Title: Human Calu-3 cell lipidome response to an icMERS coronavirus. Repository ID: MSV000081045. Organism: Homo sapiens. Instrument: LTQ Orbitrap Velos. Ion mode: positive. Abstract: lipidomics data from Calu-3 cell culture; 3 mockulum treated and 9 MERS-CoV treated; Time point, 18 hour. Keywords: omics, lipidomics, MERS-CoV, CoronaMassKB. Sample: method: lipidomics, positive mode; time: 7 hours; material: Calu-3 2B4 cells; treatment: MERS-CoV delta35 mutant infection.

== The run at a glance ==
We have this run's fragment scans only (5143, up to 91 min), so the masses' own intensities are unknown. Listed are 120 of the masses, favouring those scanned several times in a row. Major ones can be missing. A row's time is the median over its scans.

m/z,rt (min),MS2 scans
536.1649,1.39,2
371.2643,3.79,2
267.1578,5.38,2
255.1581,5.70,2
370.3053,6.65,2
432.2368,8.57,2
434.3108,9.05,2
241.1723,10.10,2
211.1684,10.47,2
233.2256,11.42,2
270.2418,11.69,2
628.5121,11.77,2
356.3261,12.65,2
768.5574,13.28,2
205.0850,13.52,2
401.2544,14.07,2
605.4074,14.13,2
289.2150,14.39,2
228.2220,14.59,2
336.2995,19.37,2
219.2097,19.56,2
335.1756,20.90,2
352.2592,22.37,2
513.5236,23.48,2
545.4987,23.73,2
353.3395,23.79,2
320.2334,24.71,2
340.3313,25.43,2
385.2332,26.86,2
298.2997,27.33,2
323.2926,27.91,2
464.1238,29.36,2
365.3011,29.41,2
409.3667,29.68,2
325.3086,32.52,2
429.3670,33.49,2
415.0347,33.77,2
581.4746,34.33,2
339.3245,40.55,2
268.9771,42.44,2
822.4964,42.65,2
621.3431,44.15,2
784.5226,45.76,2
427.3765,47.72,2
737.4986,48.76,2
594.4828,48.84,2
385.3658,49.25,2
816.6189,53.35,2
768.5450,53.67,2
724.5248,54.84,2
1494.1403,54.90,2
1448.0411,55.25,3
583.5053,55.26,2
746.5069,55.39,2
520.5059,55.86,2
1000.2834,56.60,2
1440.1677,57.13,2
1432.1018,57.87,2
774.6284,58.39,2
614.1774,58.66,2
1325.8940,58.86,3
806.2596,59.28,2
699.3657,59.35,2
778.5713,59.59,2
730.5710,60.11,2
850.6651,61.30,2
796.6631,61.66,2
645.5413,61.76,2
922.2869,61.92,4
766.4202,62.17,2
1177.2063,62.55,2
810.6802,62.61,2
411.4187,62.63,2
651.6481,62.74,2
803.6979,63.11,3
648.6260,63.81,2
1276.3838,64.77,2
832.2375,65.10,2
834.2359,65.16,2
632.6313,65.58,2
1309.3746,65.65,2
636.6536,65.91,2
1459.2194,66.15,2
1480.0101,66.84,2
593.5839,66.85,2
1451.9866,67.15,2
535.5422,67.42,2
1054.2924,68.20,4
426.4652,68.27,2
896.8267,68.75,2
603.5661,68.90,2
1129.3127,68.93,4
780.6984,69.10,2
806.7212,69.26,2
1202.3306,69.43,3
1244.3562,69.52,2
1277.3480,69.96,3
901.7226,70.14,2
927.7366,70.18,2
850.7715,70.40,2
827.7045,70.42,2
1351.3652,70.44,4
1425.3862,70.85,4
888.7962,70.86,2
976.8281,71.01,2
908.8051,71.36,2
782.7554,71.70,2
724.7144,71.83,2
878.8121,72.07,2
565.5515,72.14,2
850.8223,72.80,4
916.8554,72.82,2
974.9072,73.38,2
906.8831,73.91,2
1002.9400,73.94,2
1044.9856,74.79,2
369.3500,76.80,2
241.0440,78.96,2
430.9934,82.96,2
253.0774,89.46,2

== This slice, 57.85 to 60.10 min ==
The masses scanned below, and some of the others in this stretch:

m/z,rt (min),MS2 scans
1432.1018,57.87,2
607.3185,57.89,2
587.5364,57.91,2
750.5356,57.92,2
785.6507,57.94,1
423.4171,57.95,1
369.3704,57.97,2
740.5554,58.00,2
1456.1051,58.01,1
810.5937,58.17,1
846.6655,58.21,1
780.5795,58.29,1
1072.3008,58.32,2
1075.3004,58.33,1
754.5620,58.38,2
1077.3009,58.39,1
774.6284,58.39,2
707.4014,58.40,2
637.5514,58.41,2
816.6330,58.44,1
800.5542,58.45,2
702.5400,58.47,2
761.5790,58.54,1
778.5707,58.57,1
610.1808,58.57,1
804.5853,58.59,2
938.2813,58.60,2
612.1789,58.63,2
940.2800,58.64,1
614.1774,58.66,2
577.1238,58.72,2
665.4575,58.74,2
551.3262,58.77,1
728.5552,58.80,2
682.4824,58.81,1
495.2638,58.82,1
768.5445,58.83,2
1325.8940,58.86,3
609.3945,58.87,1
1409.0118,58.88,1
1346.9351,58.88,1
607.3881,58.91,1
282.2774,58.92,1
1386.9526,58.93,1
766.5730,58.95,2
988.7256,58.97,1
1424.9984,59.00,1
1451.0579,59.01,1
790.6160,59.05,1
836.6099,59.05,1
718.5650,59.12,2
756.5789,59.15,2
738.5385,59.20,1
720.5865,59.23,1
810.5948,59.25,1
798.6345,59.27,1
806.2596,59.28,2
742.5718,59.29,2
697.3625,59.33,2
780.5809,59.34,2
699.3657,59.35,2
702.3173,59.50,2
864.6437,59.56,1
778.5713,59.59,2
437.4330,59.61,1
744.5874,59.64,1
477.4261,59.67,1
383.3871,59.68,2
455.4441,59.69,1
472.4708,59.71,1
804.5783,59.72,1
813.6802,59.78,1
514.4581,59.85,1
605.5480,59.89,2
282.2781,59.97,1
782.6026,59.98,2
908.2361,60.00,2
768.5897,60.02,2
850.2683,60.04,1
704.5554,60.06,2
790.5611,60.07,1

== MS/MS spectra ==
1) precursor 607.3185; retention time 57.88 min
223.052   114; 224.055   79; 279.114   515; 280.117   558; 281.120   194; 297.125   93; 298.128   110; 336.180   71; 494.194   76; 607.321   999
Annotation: Tentative composition C33H51O6P2+. What was isolated is the M+2 isotope of that ion.

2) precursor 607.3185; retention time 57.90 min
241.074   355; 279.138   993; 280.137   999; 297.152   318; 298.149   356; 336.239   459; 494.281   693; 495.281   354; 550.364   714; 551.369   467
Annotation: Tentative composition C33H51O6P2+. What was isolated is the M+2 isotope of that ion.

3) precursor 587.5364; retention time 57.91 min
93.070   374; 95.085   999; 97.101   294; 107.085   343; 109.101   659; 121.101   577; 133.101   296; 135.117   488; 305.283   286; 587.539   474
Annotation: Tentative composition C39H71O3+. (p = 0.71).
Peaks: 93.070: C7H9+; 95.085: C7H11+; 97.101: C7H13+; 107.085: C8H11+; 109.101: C8H13+; 121.101: C9H13+; 133.101: C10H13+; 135.117: C10H15+; 305.283: C21H37O+; 587.539: C39H71O3+ precursor

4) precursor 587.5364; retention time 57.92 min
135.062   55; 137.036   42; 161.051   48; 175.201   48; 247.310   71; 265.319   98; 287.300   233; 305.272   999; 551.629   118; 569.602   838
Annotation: Tentative composition C39H71O3+. A better scan would help confirm this. Much of the strong signal is not assigned to this ion.

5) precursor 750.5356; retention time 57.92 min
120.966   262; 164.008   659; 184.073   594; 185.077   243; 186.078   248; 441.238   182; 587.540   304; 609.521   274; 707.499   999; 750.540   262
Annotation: Tentative composition C41H78NNaO7P+. A better scan would help confirm this. (p = 0.77).
Peaks: 164.008: C2H8NNaO4P+; 441.238: C21H39NaO6P+; 587.540: C39H71O3+; 609.521: C39H70NaO3+; 707.499: C39H73NaO7P+ (C2H5N lost); 750.540: C41H78NNaO7P+ precursor

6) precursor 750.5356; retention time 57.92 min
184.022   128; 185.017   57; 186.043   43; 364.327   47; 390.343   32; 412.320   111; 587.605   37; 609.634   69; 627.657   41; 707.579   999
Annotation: Tentative composition C41H78NNaO7P+. A better scan would help confirm this. Much of the strong signal is not assigned to this ion.

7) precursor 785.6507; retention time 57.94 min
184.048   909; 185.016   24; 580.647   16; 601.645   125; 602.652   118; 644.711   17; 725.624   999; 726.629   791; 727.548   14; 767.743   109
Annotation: Tentative composition C45H90N2O6P+. A better scan would help confirm this.

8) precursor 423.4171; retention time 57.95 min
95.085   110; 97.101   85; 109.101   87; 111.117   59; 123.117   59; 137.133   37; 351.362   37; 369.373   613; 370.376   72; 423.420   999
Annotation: Tentative formulas, best first: C28H55O2+ 0.82. Top candidate: [M+H]+ of C28H54O2. Under C28H55O2+: assigned product ions: 369.373 C24H49O2+, 351.362 C24H47O+, 137.133 C10H17+, 123.117 C9H15+, 111.117 C8H15+, 109.101 C8H13+, 97.101 C7H13+, 95.085 C7H11+.

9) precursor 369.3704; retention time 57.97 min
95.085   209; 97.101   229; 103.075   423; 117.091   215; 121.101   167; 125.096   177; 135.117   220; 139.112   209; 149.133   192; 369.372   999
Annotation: Tentative composition C24H49O2+. (p = 0.89).
Peaks: 95.085: C7H11+; 97.101: C7H13+; 103.075: C5H11O2+; 117.091: C6H13O2+; 121.101: C9H13+; 125.096: C8H13O+; 135.117: C10H15+; 139.112: C9H15O+; 149.133: C11H17+; 369.372: C24H49O2+ precursor

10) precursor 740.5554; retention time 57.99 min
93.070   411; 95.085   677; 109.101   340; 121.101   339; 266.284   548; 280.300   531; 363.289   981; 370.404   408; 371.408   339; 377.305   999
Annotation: The ion is C42H79NO7P+. (p = 0.99). Class: Glycerophospholipids.
Peaks: 93.070: C7H9+; 95.085: C7H11+; 109.101: C8H13+; 121.101: C9H13+; 266.284: C18H36N+; 280.300: C19H38N+; 363.289: C23H39O3+; 370.404: C24H52NO+; 377.305: C24H41O3+

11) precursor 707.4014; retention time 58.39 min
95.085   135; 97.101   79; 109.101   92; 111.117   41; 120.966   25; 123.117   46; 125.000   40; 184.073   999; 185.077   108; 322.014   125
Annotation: Fragments with one fitting formula: 109.101 C8H13+, 97.101 C7H13+, 95.085 C7H11+.

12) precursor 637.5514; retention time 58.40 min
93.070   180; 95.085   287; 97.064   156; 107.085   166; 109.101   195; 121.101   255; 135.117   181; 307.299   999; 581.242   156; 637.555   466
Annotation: Tentative composition C43H73O3+.
Peaks: 93.070: C7H9+; 95.085: C7H11+; 97.064: C6H9O+; 107.085: C8H11+; 109.101: C8H13+; 121.101: C9H13+; 135.117: C10H15+; 307.299: C21H39O+; 637.555: C43H73O3+ precursor

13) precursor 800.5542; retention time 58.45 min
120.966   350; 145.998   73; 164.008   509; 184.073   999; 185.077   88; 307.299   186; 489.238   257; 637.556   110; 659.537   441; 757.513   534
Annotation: Tentative composition C45H80NNaO7P+. (p = 0.74).
Peaks: 145.998: C2H6NNaO3P+; 164.008: C2H8NNaO4P+; 307.299: C21H39O+; 489.238: C25H39NaO6P+; 637.556: C43H73O3+; 757.513: C43H75NaO7P+ (C2H5N lost)

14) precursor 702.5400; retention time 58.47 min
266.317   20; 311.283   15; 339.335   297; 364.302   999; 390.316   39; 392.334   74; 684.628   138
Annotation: Tentative composition C39H77NO7P+. A better scan would help confirm this.

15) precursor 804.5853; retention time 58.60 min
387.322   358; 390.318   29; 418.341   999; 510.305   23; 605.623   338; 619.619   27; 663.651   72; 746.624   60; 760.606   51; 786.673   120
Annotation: The ion is C47H83NO7P+. A better scan would help confirm this.

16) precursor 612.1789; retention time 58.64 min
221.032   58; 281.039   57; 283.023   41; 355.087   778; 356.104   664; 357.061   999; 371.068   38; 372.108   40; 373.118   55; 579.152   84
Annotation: Likely siloxane background ion. A better scan would help confirm this. (p = 0.93)

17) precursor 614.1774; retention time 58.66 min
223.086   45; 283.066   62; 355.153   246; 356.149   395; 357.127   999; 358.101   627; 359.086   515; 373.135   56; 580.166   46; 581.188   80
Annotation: Tentative formulas, best first: C29H32N3O10S+ 0.09.

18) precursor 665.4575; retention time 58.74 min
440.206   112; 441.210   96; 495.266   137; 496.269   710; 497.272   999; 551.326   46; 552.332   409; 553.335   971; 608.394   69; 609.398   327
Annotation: The ion is C42H64O4P+. What was isolated is the M+2 isotope of that ion.

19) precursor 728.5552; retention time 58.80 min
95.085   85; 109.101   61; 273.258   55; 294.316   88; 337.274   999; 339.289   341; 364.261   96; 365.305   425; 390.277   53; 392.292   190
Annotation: Likely formula C41H78NO7P ([M+H]+, ion C41H79NO7P+). (p = 1.00). Class: Glycerophospholipids.
Peaks: 95.085: C7H11+; 109.101: C8H13+; 273.258: C20H33+; 294.316: C20H40N+; 337.274: C21H37O3+; 339.289: C21H39O3+; 364.261: C18H39NO4P+; 365.305: C23H41O3+; 390.277: C20H41NO4P+; 392.292: C20H43NO4P+

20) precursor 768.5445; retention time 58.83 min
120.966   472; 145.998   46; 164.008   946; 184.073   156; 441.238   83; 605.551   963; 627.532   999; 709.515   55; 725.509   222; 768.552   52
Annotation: The ion is C41H80NNaO8P+. (p = 0.97). Class: Glycerophospholipids.
Peaks: 145.998: C2H6NNaO3P+; 164.008: C2H8NNaO4P+; 441.238: C21H39NaO6P+; 605.551: C39H73O4+; 627.532: C39H72NaO4+; 725.509: C39H75NaO8P+ (C2H5N lost); 768.552: C41H80NNaO8P+ precursor

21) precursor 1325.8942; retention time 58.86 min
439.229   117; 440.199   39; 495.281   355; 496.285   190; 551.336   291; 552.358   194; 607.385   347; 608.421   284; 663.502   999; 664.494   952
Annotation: Tentative composition C84H127O8P2+. Another ion of the same compound would help confirm this. Much of the strong signal is not assigned to this ion.

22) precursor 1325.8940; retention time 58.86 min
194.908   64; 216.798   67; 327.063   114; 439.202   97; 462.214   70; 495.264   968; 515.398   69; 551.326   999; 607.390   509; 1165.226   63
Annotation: The ion is C84H127O8P2+. Another ion of the same compound would help confirm this. Much of the strong signal is not assigned to this ion.

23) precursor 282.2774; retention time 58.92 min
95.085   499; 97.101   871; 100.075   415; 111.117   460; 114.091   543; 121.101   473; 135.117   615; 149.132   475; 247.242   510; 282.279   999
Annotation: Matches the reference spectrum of FA 18:1 amide: C18H35NO, ion [M+H]+.
Peaks: 95.085: C7H11+; 97.101: C7H13+; 100.075: C5H10NO+; 111.117: C8H15+; 114.091: C6H12NO+; 121.101: C9H13+; 135.117: C10H15+; 149.132: C11H17+; 247.242: C18H31+ (H2O + NH3 lost); 282.279: C18H36NO+ precursor

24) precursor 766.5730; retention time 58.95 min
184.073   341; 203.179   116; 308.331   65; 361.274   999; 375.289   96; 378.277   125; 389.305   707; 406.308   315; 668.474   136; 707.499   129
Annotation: The ion is C44H81NO7P+. (p = 1.00).
Peaks: 184.073: C5H15NO4P+; 203.179: C15H23+; 308.331: C21H42N+; 361.274: C23H37O3+; 375.289: C24H39O3+; 378.277: C19H41NO4P+; 389.305: C25H41O3+; 406.308: C21H45NO4P+; 668.474: C38H69O7P+•; 707.499: C41H72O7P+ (C3H9N lost)

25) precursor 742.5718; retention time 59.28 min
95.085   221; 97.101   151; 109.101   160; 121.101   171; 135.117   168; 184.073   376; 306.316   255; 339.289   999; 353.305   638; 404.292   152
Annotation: Tentative composition C42H81NO7P+.
Peaks: 95.085: C7H11+; 97.101: C7H13+; 109.101: C8H13+; 121.101: C9H13+; 135.117: C10H15+; 184.073: C5H15NO4P+; 306.316: C21H40N+; 339.289: C21H39O3+; 353.305: C22H41O3+; 404.292: C21H43NO4P+

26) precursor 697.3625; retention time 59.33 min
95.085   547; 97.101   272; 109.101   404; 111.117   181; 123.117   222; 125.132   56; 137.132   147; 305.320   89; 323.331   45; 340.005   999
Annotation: Fragments with one fitting formula: 137.132 C10H17+, 125.132 C9H17+, 123.117 C9H15+, 111.117 C8H15+, 109.101 C8H13+, 97.101 C7H13+, 95.085 C7H11+.

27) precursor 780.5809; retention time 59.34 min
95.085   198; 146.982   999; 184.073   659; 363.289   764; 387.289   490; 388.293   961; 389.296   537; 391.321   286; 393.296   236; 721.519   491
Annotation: Fragments with one fitting formula: 95.085 C7H11+.

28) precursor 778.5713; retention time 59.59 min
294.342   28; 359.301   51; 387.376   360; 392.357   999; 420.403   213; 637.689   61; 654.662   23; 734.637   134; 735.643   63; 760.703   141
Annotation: The ion is C45H81NO7P+. A better scan would help confirm this. (p = 0.98)

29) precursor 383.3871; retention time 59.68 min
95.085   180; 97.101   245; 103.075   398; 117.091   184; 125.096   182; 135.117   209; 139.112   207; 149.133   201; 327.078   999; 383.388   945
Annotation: Likely formula C25H50O2 ([M+H]+, ion C25H51O2+). (p = 0.87). Class: Fatty Acyls.
Peaks: 95.085: C7H11+; 97.101: C7H13+; 103.075: C5H11O2+; 117.091: C6H13O2+; 125.096: C8H13O+; 135.117: C10H15+; 139.112: C9H15O+; 149.133: C11H17+; 383.388: C25H51O2+ precursor
Chance of each structure for C25H50O2 [M+H]+: 0.38 Methyl tetracosanoate, CCCCCCCCCCCCCCCCCCCCCCCC(=O)OC; 0.62 other

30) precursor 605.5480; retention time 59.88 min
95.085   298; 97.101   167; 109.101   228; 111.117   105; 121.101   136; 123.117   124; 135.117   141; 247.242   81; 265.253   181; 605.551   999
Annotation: Likely formula C39H74O5 ([M+H-H2O]+, ion C39H73O4+). (p = 0.95). Class: Glycerolipids.
Peaks: 95.085: C7H11+; 97.101: C7H13+; 109.101: C8H13+; 111.117: C8H15+; 121.101: C9H13+; 123.117: C9H15+; 135.117: C10H15+; 247.242: C18H31+; 265.253: C18H33O+; 605.551: C39H73O4+ precursor

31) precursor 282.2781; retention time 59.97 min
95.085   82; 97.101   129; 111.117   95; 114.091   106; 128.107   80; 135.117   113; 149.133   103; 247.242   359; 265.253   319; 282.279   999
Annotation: FA 18:1 amide, C18H35NO, [M+H]+ (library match).
Peaks: 95.085: C7H11+; 97.101: C7H13+; 111.117: C8H15+; 114.091: C6H12NO+; 128.107: C7H14NO+; 135.117: C10H15+; 149.133: C11H17+; 247.242: C18H31+ (H2O + NH3 lost); 265.253: C18H33O+ (NH3 lost); 282.279: C18H36NO+ precursor

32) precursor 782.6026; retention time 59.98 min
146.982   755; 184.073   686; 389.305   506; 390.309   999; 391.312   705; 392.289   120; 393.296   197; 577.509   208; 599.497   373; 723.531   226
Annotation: Tentative composition C45H85NO7P+. A better scan would help confirm this.

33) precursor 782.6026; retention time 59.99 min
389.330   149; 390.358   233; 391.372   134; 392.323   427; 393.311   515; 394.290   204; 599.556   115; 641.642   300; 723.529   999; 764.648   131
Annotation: Tentative composition C45H85NO7P+. A better scan would help confirm this.

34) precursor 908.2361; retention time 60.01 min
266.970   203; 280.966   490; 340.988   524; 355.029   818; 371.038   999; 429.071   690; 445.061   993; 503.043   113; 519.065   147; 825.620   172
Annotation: Likely siloxane background ion. A better scan would help confirm this. (p = 0.93)

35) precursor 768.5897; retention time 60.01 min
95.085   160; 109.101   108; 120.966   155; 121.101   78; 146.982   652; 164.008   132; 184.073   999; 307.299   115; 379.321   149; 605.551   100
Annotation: Tentatively the lipid PC 36:2 (C44H84NO8P, [M+H-H2O]+). A better scan would help confirm this. (p = 0.62).
Peaks: 95.085: C7H11+; 109.101: C8H13+; 121.101: C9H13+; 184.073: C5H15NO4P+; 307.299: C21H39O+; 379.321: C24H43O3+; 605.551: C39H73O4+

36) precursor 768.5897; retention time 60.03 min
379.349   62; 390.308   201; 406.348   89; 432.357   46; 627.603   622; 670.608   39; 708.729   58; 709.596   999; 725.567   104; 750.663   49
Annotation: Tentative composition C44H83NO7P+. A better scan would help confirm this.

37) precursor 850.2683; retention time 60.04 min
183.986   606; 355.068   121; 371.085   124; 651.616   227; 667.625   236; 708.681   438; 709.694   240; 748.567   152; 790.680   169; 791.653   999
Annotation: Likely siloxane background ion. A better scan would help confirm this. (p = 0.93)

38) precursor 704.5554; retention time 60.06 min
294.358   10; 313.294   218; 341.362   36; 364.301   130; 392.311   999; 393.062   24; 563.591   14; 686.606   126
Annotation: The ion is C39H79NO7P+. A better scan would help confirm this.

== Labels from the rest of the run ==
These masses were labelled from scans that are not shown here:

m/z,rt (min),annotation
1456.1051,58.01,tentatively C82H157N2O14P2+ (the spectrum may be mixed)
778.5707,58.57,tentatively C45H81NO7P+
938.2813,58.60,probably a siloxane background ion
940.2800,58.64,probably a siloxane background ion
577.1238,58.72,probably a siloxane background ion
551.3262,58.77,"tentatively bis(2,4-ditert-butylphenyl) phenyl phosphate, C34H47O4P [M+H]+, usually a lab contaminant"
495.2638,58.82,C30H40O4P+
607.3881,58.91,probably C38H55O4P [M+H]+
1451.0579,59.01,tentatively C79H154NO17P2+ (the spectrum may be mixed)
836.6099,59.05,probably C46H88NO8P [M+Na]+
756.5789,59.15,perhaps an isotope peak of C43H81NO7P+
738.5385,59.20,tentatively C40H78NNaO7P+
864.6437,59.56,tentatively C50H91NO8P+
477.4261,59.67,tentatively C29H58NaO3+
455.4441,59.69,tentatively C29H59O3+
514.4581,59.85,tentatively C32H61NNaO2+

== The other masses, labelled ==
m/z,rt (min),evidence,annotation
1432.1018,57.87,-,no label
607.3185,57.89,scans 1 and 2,perhaps an isotope peak of C33H51O6P2+
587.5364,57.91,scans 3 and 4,tentatively C39H71O3+
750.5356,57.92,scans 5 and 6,tentatively C41H78NNaO7P+
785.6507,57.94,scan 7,tentatively C45H90N2O6P+
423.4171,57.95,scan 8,no label
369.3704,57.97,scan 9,tentatively C24H49O2+
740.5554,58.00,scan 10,C42H79NO7P+
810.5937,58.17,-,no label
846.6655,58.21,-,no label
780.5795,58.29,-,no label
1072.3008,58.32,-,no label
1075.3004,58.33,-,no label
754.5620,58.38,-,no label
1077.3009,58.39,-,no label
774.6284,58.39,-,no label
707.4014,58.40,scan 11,no label
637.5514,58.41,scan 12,tentatively C43H73O3+
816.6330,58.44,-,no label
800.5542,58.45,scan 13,tentatively C45H80NNaO7P+
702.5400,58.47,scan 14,tentatively C39H77NO7P+
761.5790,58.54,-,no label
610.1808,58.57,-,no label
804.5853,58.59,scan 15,probably C47H83NO7P+
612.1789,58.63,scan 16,probably a siloxane background ion
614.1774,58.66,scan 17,no label
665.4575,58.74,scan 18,perhaps an isotope peak of C42H64O4P+
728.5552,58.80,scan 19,probably C41H78NO7P [M+H]+
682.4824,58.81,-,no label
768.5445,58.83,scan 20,C41H80NNaO8P+
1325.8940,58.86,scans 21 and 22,tentatively C84H127O8P2+ (the spectrum may be mixed)
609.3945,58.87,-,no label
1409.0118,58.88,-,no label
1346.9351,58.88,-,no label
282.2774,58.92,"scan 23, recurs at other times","putatively FA 18:1 amide, C18H35NO [M+H]+, usually a lab contaminant (perhaps background, or a peak's tail)"
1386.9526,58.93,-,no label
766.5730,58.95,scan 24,C44H81NO7P+
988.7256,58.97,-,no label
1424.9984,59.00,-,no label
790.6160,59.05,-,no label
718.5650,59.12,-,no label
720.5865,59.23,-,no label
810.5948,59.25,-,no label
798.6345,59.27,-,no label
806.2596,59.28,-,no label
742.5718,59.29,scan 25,tentatively C42H81NO7P+
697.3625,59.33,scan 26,no label
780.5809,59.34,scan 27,no label
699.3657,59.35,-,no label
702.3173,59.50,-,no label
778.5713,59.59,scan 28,probably C45H81NO7P+
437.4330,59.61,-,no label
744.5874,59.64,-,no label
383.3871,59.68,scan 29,probably C25H50O2 [M+H]+
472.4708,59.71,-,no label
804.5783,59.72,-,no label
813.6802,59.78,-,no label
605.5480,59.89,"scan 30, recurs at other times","probably C39H74O5 [M+H-H2O]+ (perhaps background, or a peak's tail)"
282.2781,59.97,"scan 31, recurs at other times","putatively FA 18:1 amide, C18H35NO [M+H]+, usually a lab contaminant (perhaps background, or a peak's tail)"
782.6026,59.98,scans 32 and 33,tentatively C45H85NO7P+
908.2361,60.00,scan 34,probably a siloxane background ion
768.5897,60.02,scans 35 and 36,"tentatively PC 36:2, C44H84NO8P [M+H-H2O]+"
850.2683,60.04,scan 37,probably a siloxane background ion
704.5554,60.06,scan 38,probably C39H79NO7P+
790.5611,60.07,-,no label